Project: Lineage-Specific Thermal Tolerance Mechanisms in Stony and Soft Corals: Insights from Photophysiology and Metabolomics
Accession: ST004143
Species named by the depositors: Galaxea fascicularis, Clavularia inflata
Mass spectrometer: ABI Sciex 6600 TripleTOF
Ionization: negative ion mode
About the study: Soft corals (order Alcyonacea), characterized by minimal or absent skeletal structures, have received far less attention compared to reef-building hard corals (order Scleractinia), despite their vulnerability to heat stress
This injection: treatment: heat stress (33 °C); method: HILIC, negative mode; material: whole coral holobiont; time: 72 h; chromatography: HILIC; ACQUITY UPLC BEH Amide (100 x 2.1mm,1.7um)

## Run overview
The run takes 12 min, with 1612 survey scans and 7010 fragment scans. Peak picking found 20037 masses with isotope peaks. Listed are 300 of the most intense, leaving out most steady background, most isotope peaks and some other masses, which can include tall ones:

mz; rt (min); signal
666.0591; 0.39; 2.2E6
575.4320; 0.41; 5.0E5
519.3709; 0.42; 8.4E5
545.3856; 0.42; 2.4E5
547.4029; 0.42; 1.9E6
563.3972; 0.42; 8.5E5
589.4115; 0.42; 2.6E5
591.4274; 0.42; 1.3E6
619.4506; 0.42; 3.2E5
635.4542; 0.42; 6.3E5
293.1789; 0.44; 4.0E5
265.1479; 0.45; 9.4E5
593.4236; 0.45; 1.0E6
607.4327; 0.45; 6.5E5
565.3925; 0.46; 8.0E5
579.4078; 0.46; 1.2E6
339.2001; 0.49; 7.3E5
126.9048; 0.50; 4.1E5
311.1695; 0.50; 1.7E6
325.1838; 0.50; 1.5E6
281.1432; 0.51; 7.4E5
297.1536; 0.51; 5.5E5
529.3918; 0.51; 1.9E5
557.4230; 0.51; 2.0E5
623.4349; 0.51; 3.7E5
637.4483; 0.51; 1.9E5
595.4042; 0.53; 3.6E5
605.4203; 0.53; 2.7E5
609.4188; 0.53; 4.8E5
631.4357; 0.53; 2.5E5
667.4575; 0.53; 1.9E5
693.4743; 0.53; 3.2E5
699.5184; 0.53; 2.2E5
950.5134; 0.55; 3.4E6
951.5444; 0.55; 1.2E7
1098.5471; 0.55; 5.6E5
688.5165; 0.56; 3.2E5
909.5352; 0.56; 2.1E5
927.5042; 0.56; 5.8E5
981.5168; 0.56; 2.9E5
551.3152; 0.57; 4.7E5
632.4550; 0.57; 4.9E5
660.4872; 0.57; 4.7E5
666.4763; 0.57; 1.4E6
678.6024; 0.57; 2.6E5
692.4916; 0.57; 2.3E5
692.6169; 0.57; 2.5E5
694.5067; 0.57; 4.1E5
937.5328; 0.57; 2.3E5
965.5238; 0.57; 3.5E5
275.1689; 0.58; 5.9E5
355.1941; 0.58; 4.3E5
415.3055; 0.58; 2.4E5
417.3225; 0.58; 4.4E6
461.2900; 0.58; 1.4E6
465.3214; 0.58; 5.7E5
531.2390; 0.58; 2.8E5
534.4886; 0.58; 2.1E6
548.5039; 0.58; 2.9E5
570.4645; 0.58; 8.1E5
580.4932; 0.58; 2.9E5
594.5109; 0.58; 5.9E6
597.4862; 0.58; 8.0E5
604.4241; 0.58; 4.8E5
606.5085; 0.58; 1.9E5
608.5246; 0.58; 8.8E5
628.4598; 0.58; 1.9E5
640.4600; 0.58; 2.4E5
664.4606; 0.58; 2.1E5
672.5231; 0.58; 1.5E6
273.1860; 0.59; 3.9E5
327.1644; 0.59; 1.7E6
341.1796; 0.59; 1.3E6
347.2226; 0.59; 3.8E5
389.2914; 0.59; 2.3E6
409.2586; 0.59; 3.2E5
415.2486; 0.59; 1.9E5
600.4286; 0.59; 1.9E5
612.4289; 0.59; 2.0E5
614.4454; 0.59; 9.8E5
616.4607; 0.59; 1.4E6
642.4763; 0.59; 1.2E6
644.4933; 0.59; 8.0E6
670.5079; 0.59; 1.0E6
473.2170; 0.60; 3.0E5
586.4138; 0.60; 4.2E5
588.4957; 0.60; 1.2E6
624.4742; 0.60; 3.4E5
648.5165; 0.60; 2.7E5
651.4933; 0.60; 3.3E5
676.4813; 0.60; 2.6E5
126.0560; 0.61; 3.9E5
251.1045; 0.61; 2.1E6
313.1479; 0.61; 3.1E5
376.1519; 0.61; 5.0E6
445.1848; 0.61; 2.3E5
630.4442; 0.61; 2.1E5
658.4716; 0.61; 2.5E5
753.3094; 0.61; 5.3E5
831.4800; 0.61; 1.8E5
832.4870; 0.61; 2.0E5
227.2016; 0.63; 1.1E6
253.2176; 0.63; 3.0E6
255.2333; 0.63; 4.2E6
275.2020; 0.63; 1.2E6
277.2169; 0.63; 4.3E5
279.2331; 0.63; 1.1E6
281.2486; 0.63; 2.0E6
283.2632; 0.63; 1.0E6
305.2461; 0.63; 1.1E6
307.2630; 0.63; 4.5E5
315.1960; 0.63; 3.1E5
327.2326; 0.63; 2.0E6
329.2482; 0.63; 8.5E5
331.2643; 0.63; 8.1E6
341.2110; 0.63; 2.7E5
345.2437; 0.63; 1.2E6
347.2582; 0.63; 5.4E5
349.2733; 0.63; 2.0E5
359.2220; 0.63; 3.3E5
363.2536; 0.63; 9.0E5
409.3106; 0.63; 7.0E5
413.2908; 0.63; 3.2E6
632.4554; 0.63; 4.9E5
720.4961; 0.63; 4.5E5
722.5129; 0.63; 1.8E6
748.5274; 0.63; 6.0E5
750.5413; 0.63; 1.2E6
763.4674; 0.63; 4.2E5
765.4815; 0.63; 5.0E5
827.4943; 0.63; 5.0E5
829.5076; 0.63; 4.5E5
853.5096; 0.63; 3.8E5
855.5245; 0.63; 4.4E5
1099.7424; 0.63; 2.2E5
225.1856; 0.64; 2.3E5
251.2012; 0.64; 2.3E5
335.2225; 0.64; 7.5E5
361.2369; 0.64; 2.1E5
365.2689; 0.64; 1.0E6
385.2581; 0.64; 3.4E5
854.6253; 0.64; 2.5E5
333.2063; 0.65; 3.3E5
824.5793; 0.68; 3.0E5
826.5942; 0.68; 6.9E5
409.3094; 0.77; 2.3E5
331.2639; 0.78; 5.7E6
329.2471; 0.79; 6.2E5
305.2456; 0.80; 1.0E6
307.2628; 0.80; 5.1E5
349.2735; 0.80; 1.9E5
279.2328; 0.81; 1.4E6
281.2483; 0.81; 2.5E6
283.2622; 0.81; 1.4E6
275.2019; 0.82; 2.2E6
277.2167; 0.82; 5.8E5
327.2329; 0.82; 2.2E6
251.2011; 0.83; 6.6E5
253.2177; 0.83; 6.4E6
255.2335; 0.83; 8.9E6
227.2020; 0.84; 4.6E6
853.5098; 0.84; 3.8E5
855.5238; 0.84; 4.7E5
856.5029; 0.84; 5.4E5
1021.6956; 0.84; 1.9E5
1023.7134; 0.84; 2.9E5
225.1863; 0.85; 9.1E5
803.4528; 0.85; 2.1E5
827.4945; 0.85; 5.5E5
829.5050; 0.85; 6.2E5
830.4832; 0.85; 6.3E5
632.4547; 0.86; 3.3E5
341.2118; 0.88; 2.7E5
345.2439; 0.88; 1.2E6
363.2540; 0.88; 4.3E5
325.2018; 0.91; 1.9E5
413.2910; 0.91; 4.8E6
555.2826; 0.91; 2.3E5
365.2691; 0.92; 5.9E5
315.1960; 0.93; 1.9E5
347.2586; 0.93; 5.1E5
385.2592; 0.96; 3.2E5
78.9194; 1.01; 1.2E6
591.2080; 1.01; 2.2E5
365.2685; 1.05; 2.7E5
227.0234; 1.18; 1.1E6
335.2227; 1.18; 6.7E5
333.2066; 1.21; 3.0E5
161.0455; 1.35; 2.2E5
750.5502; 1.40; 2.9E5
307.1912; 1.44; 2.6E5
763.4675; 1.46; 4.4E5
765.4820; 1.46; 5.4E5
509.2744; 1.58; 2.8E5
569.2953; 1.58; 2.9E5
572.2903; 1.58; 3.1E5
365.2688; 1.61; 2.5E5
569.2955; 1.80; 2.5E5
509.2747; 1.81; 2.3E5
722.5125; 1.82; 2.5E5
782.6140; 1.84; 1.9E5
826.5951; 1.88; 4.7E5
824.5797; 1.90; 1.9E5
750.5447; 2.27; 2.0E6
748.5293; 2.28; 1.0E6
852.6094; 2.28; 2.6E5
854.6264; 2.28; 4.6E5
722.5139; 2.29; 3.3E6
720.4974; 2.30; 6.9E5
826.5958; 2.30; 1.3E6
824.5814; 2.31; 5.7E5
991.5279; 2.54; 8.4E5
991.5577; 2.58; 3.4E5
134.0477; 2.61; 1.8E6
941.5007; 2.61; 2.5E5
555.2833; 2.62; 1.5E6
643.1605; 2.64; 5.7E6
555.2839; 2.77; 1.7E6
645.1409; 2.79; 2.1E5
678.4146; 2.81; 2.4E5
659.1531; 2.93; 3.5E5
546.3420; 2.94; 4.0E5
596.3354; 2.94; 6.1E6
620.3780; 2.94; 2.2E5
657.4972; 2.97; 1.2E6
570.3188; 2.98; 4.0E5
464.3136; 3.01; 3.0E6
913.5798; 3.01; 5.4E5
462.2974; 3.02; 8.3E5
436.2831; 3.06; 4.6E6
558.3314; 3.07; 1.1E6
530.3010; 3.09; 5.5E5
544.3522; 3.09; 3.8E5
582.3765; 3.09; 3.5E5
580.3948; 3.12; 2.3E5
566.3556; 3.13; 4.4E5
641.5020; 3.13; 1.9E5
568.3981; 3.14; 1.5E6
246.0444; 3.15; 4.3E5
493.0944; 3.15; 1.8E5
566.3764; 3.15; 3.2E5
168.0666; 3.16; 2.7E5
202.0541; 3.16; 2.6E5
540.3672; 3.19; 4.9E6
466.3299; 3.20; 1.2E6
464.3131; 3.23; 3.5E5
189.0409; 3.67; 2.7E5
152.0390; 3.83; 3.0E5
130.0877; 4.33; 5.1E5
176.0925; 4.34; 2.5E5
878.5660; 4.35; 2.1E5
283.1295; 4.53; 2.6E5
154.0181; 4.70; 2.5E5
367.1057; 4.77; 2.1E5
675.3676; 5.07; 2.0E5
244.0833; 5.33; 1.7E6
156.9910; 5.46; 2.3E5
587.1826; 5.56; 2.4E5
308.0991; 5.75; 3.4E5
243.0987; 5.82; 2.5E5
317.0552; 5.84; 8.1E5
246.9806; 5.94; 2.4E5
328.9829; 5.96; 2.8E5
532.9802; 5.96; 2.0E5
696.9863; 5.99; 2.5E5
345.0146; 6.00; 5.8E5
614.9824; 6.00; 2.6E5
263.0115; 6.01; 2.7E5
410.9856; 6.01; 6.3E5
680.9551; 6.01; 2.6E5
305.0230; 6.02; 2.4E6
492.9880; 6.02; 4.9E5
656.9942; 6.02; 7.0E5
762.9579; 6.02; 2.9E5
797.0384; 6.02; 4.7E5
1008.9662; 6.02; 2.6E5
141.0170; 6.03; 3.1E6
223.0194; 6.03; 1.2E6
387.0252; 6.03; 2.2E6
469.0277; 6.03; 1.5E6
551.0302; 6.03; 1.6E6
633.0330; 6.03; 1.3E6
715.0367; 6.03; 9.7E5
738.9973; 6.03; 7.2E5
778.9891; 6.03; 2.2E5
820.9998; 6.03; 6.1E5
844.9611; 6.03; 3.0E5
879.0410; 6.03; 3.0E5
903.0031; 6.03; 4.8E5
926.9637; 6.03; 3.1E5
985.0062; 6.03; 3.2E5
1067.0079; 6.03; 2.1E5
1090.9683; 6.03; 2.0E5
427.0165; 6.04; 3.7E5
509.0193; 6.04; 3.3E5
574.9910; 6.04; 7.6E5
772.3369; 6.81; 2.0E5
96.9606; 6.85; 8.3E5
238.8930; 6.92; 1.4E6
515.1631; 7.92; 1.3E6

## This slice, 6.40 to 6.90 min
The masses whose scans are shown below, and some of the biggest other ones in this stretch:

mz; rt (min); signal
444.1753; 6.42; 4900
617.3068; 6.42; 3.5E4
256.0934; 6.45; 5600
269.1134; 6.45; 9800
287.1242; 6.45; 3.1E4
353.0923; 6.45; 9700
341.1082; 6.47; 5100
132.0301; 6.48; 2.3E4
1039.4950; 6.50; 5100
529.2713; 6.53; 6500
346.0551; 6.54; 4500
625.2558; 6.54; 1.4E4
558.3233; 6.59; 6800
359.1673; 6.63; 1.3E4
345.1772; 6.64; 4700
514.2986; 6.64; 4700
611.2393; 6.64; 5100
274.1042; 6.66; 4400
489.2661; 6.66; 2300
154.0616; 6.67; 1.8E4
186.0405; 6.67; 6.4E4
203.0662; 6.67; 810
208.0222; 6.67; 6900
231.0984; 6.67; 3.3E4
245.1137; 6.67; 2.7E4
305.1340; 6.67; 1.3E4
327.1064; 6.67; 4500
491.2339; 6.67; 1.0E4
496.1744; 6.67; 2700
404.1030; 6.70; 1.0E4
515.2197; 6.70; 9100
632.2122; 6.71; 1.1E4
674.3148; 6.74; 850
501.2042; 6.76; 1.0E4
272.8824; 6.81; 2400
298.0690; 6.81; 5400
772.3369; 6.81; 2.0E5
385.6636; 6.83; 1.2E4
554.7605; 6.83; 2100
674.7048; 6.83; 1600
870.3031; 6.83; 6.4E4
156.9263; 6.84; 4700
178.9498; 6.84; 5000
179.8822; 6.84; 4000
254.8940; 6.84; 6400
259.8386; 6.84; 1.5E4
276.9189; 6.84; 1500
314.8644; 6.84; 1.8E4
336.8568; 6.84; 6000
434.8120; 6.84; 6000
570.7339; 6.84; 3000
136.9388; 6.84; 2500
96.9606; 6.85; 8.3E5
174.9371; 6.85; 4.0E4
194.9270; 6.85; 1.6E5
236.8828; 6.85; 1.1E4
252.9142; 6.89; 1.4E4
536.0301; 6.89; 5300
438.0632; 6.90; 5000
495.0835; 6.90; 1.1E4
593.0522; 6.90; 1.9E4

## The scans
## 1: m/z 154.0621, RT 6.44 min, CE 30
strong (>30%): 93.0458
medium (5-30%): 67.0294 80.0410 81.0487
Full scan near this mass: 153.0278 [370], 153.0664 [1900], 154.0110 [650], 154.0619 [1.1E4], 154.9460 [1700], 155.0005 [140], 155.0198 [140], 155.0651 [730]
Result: C6H8N3O2-; most likely C6H9N3O2 as [M-H]-. No structure assigned. Confidence 0.91.
Structure candidates for C6H9N3O2 [M-H]-, most likely first:
  histidine, NC(Cc1c[nH]cn1)C(=O)O, p=23%
  3-Imidazolyl-alanine, NC(Cc1ncc[nH]1)C(=O)O, p=3%
  other, p=74%
Peak assignments:
  93.0458 = C5H5N2- (loss of CH3NO2)
  67.0294 = C3H3N2- (loss of C3H5NO2)

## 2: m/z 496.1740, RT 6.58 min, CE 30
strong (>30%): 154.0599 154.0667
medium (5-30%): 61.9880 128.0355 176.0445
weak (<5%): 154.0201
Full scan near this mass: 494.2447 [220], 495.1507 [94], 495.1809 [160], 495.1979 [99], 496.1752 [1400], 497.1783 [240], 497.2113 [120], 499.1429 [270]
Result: By mass alone: 128.0355 C5H6NO3-. Candidate ion formulas, none certain: C22H30N3O8S-, score 0.08. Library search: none.

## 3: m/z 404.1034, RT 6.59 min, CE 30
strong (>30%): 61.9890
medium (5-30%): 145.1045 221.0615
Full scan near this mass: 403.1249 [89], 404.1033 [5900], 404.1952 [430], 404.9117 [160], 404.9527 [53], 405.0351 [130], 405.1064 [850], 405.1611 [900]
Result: Candidate ion formulas, none certain: C16H22NO9S-, score 0.19. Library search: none.

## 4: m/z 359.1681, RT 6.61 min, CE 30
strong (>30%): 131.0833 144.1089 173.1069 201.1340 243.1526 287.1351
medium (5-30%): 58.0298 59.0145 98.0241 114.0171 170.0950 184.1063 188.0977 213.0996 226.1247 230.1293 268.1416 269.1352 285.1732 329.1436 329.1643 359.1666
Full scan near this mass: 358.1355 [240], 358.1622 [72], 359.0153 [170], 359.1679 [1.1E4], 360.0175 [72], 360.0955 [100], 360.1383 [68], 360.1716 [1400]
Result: C13H23N6O6-; most likely C13H24N6O6 as [M-H]-. No structure assigned. Confidence 0.93.
Peak assignments:
  359.1666 = precursor
  287.1351 = C11H19N4O5- (loss of C2H4N2O)
  269.1352 = C10H17N6O3- (loss of C3H6O3)
  268.1416 = C11H18N5O3- (loss of C2H5NO3)
  230.1293 = C11H14N6-•
  213.0996 = C8H13N4O3-
  131.0833 = C5H11N2O2-
  98.0241 = C4H4NO2-
  59.0145 = C2H3O2-
  58.0298 = C2H4NO-

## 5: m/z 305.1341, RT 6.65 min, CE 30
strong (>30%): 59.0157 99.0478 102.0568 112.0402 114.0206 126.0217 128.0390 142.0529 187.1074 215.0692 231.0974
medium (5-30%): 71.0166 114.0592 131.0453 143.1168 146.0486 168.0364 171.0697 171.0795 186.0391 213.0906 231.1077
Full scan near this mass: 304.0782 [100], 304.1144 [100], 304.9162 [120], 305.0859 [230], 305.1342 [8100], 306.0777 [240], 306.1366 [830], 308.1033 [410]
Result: Best ion formula, uncertain: C12H21N2O7-. This ion alone may not settle the call. Confidence 0.63.
Peak assignments:
  231.0974 = C9H15N2O5- (loss of C3H6O2)
  187.1074 = C8H15N2O3-
  146.0486 = C8H6N2O-•
  142.0529 = C9H6N2-•
  131.0453 = C4H7N2O3-
  114.0206 = C4H4NO3-
  112.0402 = C5H6NO2-
  102.0568 = C4H8NO2-

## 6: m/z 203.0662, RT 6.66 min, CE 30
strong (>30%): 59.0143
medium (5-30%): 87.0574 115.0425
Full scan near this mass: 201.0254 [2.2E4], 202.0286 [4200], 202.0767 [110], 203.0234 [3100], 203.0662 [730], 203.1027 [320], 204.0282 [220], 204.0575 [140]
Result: Best ion formula, uncertain: C7H11N2O5-. Confidence 0.57. The spectrum may be mixed.
Peak assignments:
  87.0574 = C3H7N2O-
  59.0143 = C2H3O2-

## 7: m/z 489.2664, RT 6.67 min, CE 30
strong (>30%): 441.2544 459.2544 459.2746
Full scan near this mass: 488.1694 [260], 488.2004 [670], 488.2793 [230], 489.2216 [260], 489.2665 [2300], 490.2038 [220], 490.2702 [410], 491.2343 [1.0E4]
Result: Best ion formula, uncertain: C20H37N6O8-. This scan alone may not settle the call.

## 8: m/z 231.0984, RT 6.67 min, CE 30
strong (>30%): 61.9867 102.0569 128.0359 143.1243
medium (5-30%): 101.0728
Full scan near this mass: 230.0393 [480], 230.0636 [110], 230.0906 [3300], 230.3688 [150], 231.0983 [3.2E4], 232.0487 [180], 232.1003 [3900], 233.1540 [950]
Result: The ion is C9H15N2O5-. Confidence 0.90. Class: Carboxylic acids and derivatives.
Peak assignments:
  128.0359 = C5H6NO3-
  102.0569 = C4H8NO2-
  101.0728 = C4H9N2O-

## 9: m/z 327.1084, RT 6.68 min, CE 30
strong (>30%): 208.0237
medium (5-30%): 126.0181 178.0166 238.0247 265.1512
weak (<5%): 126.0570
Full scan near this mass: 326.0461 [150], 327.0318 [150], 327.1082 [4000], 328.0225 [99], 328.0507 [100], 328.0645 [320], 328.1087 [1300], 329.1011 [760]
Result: Candidate ion formulas, none certain: C16H15N4O4-, score 0.23. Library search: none.

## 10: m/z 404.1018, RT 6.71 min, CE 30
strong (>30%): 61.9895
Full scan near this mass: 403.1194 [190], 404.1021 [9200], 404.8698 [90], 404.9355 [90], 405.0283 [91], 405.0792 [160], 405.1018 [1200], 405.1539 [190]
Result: Candidate ion formulas, none certain: C16H22NO9S-, score 0.50. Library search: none.

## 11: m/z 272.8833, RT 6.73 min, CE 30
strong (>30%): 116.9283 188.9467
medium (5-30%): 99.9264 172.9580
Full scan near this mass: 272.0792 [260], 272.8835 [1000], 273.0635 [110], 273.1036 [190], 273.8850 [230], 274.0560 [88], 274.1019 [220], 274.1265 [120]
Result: Reads as inorganic or metal-containing ion. This scan alone may not settle the call. Confidence 0.78.

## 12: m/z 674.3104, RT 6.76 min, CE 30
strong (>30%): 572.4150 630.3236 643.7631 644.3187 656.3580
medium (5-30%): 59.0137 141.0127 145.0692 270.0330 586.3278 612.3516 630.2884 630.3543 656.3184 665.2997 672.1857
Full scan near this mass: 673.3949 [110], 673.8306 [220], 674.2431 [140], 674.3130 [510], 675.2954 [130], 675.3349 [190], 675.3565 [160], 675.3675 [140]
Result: Mass differences fit CO2 to 630.3236. By mass alone: 59.0137 C2H3O2-. Formula: undetermined. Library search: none.

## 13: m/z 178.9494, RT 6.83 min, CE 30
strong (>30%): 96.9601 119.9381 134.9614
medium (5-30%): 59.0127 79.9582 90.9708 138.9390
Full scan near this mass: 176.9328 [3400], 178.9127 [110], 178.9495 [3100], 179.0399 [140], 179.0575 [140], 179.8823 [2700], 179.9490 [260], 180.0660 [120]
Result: Reads as inorganic or metal-containing ion. Confidence 0.80.

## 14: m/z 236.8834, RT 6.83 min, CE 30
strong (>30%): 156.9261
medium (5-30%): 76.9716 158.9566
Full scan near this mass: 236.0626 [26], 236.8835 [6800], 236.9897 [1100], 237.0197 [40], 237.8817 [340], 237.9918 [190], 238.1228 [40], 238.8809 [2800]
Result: Best ion formula, uncertain: CHO8S3-. This ion alone may not settle the call. Confidence 0.73.
Peak assignments:
  156.9261 = CHO5S2- (loss of SO3)

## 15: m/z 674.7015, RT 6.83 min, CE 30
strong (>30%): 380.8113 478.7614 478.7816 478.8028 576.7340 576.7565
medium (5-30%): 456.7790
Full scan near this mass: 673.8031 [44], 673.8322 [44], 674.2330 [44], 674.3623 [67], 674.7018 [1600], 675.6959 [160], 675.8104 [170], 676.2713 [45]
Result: Reads as inorganic or metal-containing ion. This scan alone may not settle the call. Confidence 0.78.

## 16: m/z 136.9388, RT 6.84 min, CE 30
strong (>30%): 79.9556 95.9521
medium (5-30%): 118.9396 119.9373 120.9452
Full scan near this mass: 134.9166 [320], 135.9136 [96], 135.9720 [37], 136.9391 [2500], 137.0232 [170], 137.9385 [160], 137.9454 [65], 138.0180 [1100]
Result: Reads as inorganic or metal-containing ion. Confidence 0.80.

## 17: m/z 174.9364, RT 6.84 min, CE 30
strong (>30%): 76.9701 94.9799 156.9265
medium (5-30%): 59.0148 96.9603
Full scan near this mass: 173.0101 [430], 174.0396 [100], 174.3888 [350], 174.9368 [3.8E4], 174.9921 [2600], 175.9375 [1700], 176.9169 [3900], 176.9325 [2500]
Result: Reads as inorganic or metal-containing ion. Confidence 0.80.

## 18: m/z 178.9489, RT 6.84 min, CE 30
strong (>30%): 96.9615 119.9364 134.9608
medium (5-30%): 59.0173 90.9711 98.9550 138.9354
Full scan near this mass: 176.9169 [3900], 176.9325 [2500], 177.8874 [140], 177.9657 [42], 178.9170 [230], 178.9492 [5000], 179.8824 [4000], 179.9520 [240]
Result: Reads as inorganic or metal-containing ion. Confidence 0.80.

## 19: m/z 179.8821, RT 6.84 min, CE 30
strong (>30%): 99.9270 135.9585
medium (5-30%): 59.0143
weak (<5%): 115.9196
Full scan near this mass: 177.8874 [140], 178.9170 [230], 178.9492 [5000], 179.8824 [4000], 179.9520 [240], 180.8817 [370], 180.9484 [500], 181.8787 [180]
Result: Reads as inorganic or metal-containing ion. This scan alone may not settle the call. Confidence 0.78.

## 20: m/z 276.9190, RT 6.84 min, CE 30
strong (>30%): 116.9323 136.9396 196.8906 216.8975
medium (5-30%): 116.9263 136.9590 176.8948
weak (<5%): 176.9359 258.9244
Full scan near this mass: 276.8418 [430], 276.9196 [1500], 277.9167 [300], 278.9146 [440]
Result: Reads as inorganic or metal-containing ion. Confidence 0.80.

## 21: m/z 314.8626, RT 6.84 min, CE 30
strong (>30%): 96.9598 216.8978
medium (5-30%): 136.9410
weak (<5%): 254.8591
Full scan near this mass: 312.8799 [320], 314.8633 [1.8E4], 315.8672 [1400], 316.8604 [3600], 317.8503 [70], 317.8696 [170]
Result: Reads as inorganic or metal-containing ion. Confidence 0.80.

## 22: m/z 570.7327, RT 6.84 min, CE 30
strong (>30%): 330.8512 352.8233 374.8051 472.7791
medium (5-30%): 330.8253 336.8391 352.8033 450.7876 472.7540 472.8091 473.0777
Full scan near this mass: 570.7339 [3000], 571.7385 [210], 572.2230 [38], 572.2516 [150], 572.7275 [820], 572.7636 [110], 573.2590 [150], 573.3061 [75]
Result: Reads as inorganic or metal-containing ion. This scan alone may not settle the call. Confidence 0.78.

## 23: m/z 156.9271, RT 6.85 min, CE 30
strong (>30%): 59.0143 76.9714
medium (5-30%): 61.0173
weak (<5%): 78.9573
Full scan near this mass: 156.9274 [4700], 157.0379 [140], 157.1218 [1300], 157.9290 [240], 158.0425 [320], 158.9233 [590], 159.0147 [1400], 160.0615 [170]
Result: Elutes with scan 14, which has this ion among its fragments, so it may be a piece broken off in the ion source. Without that clue: Mass differences fit SO3 to 76.9714. Formula: undetermined. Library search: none.

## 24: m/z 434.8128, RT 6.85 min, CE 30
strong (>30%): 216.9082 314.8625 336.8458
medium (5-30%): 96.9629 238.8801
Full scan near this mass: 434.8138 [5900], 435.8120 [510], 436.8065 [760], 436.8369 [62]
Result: Reads as inorganic or metal-containing ion. Confidence 0.80.

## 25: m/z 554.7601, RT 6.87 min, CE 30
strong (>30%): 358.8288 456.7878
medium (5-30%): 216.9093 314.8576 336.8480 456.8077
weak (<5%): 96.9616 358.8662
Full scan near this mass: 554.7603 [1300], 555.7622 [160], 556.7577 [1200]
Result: Reads as inorganic or metal-containing ion. Confidence 0.80.

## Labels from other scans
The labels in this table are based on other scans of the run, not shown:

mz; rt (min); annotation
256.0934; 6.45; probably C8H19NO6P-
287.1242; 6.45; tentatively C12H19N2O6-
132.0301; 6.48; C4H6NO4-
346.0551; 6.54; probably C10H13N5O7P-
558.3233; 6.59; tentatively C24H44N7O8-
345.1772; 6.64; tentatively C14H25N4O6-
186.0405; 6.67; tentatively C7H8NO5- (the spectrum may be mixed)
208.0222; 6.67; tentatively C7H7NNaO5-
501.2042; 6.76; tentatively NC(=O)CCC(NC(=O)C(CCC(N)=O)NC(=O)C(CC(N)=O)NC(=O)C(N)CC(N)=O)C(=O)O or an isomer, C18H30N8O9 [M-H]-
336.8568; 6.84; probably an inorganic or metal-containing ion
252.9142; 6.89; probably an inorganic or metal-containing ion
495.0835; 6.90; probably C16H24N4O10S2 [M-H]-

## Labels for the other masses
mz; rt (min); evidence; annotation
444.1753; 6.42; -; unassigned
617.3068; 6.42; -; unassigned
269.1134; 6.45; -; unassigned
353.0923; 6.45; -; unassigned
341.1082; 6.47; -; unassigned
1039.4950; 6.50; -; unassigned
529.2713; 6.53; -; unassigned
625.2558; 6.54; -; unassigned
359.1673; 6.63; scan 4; probably C13H24N6O6 [M-H]-
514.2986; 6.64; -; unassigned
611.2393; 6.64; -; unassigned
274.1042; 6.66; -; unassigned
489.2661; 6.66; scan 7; tentatively C20H37N6O8-
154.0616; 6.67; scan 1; probably C6H9N3O2 [M-H]-
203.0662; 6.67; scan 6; tentatively C7H11N2O5- (the spectrum may be mixed)
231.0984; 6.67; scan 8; C9H15N2O5-
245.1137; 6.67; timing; probably [M-H]- of the molecule that gives 305.1340 (tentatively C10H18N2O5)
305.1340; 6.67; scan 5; tentatively C12H21N2O7-, which with 245.1137 and 491.2339 fits [M+CH3COO]- of C10H18N2O5
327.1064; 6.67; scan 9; unassigned
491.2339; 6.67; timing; probably [2M-H]- of the molecule that gives 305.1340 (tentatively C10H18N2O5)
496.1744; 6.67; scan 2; unassigned
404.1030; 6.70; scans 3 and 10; unassigned
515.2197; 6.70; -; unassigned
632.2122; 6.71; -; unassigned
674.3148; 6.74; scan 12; unassigned
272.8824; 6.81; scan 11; probably an inorganic or metal-containing ion
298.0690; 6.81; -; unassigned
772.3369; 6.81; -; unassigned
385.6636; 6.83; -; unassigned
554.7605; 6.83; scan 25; probably an inorganic or metal-containing ion
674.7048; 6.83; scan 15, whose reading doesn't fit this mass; unassigned
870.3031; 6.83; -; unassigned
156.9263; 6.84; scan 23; unassigned
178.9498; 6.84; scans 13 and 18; probably an inorganic or metal-containing ion
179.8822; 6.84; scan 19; probably an inorganic or metal-containing ion
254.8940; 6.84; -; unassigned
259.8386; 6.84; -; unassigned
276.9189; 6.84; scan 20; probably an inorganic or metal-containing ion
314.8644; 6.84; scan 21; probably an inorganic or metal-containing ion
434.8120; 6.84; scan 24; probably an inorganic or metal-containing ion
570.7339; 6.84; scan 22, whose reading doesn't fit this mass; unassigned
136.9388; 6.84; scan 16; probably an inorganic or metal-containing ion
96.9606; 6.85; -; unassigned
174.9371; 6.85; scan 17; probably an inorganic or metal-containing ion
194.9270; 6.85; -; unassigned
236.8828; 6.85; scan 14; tentatively CHO8S3-
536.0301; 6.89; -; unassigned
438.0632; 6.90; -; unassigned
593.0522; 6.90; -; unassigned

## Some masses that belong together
- At 6.67 min, 3 masses probably come from one molecule, C10H18N2O5: 305.1340 [M+CH3COO]-, 245.1137 [M-H]- and 491.2339 [2M-H]-.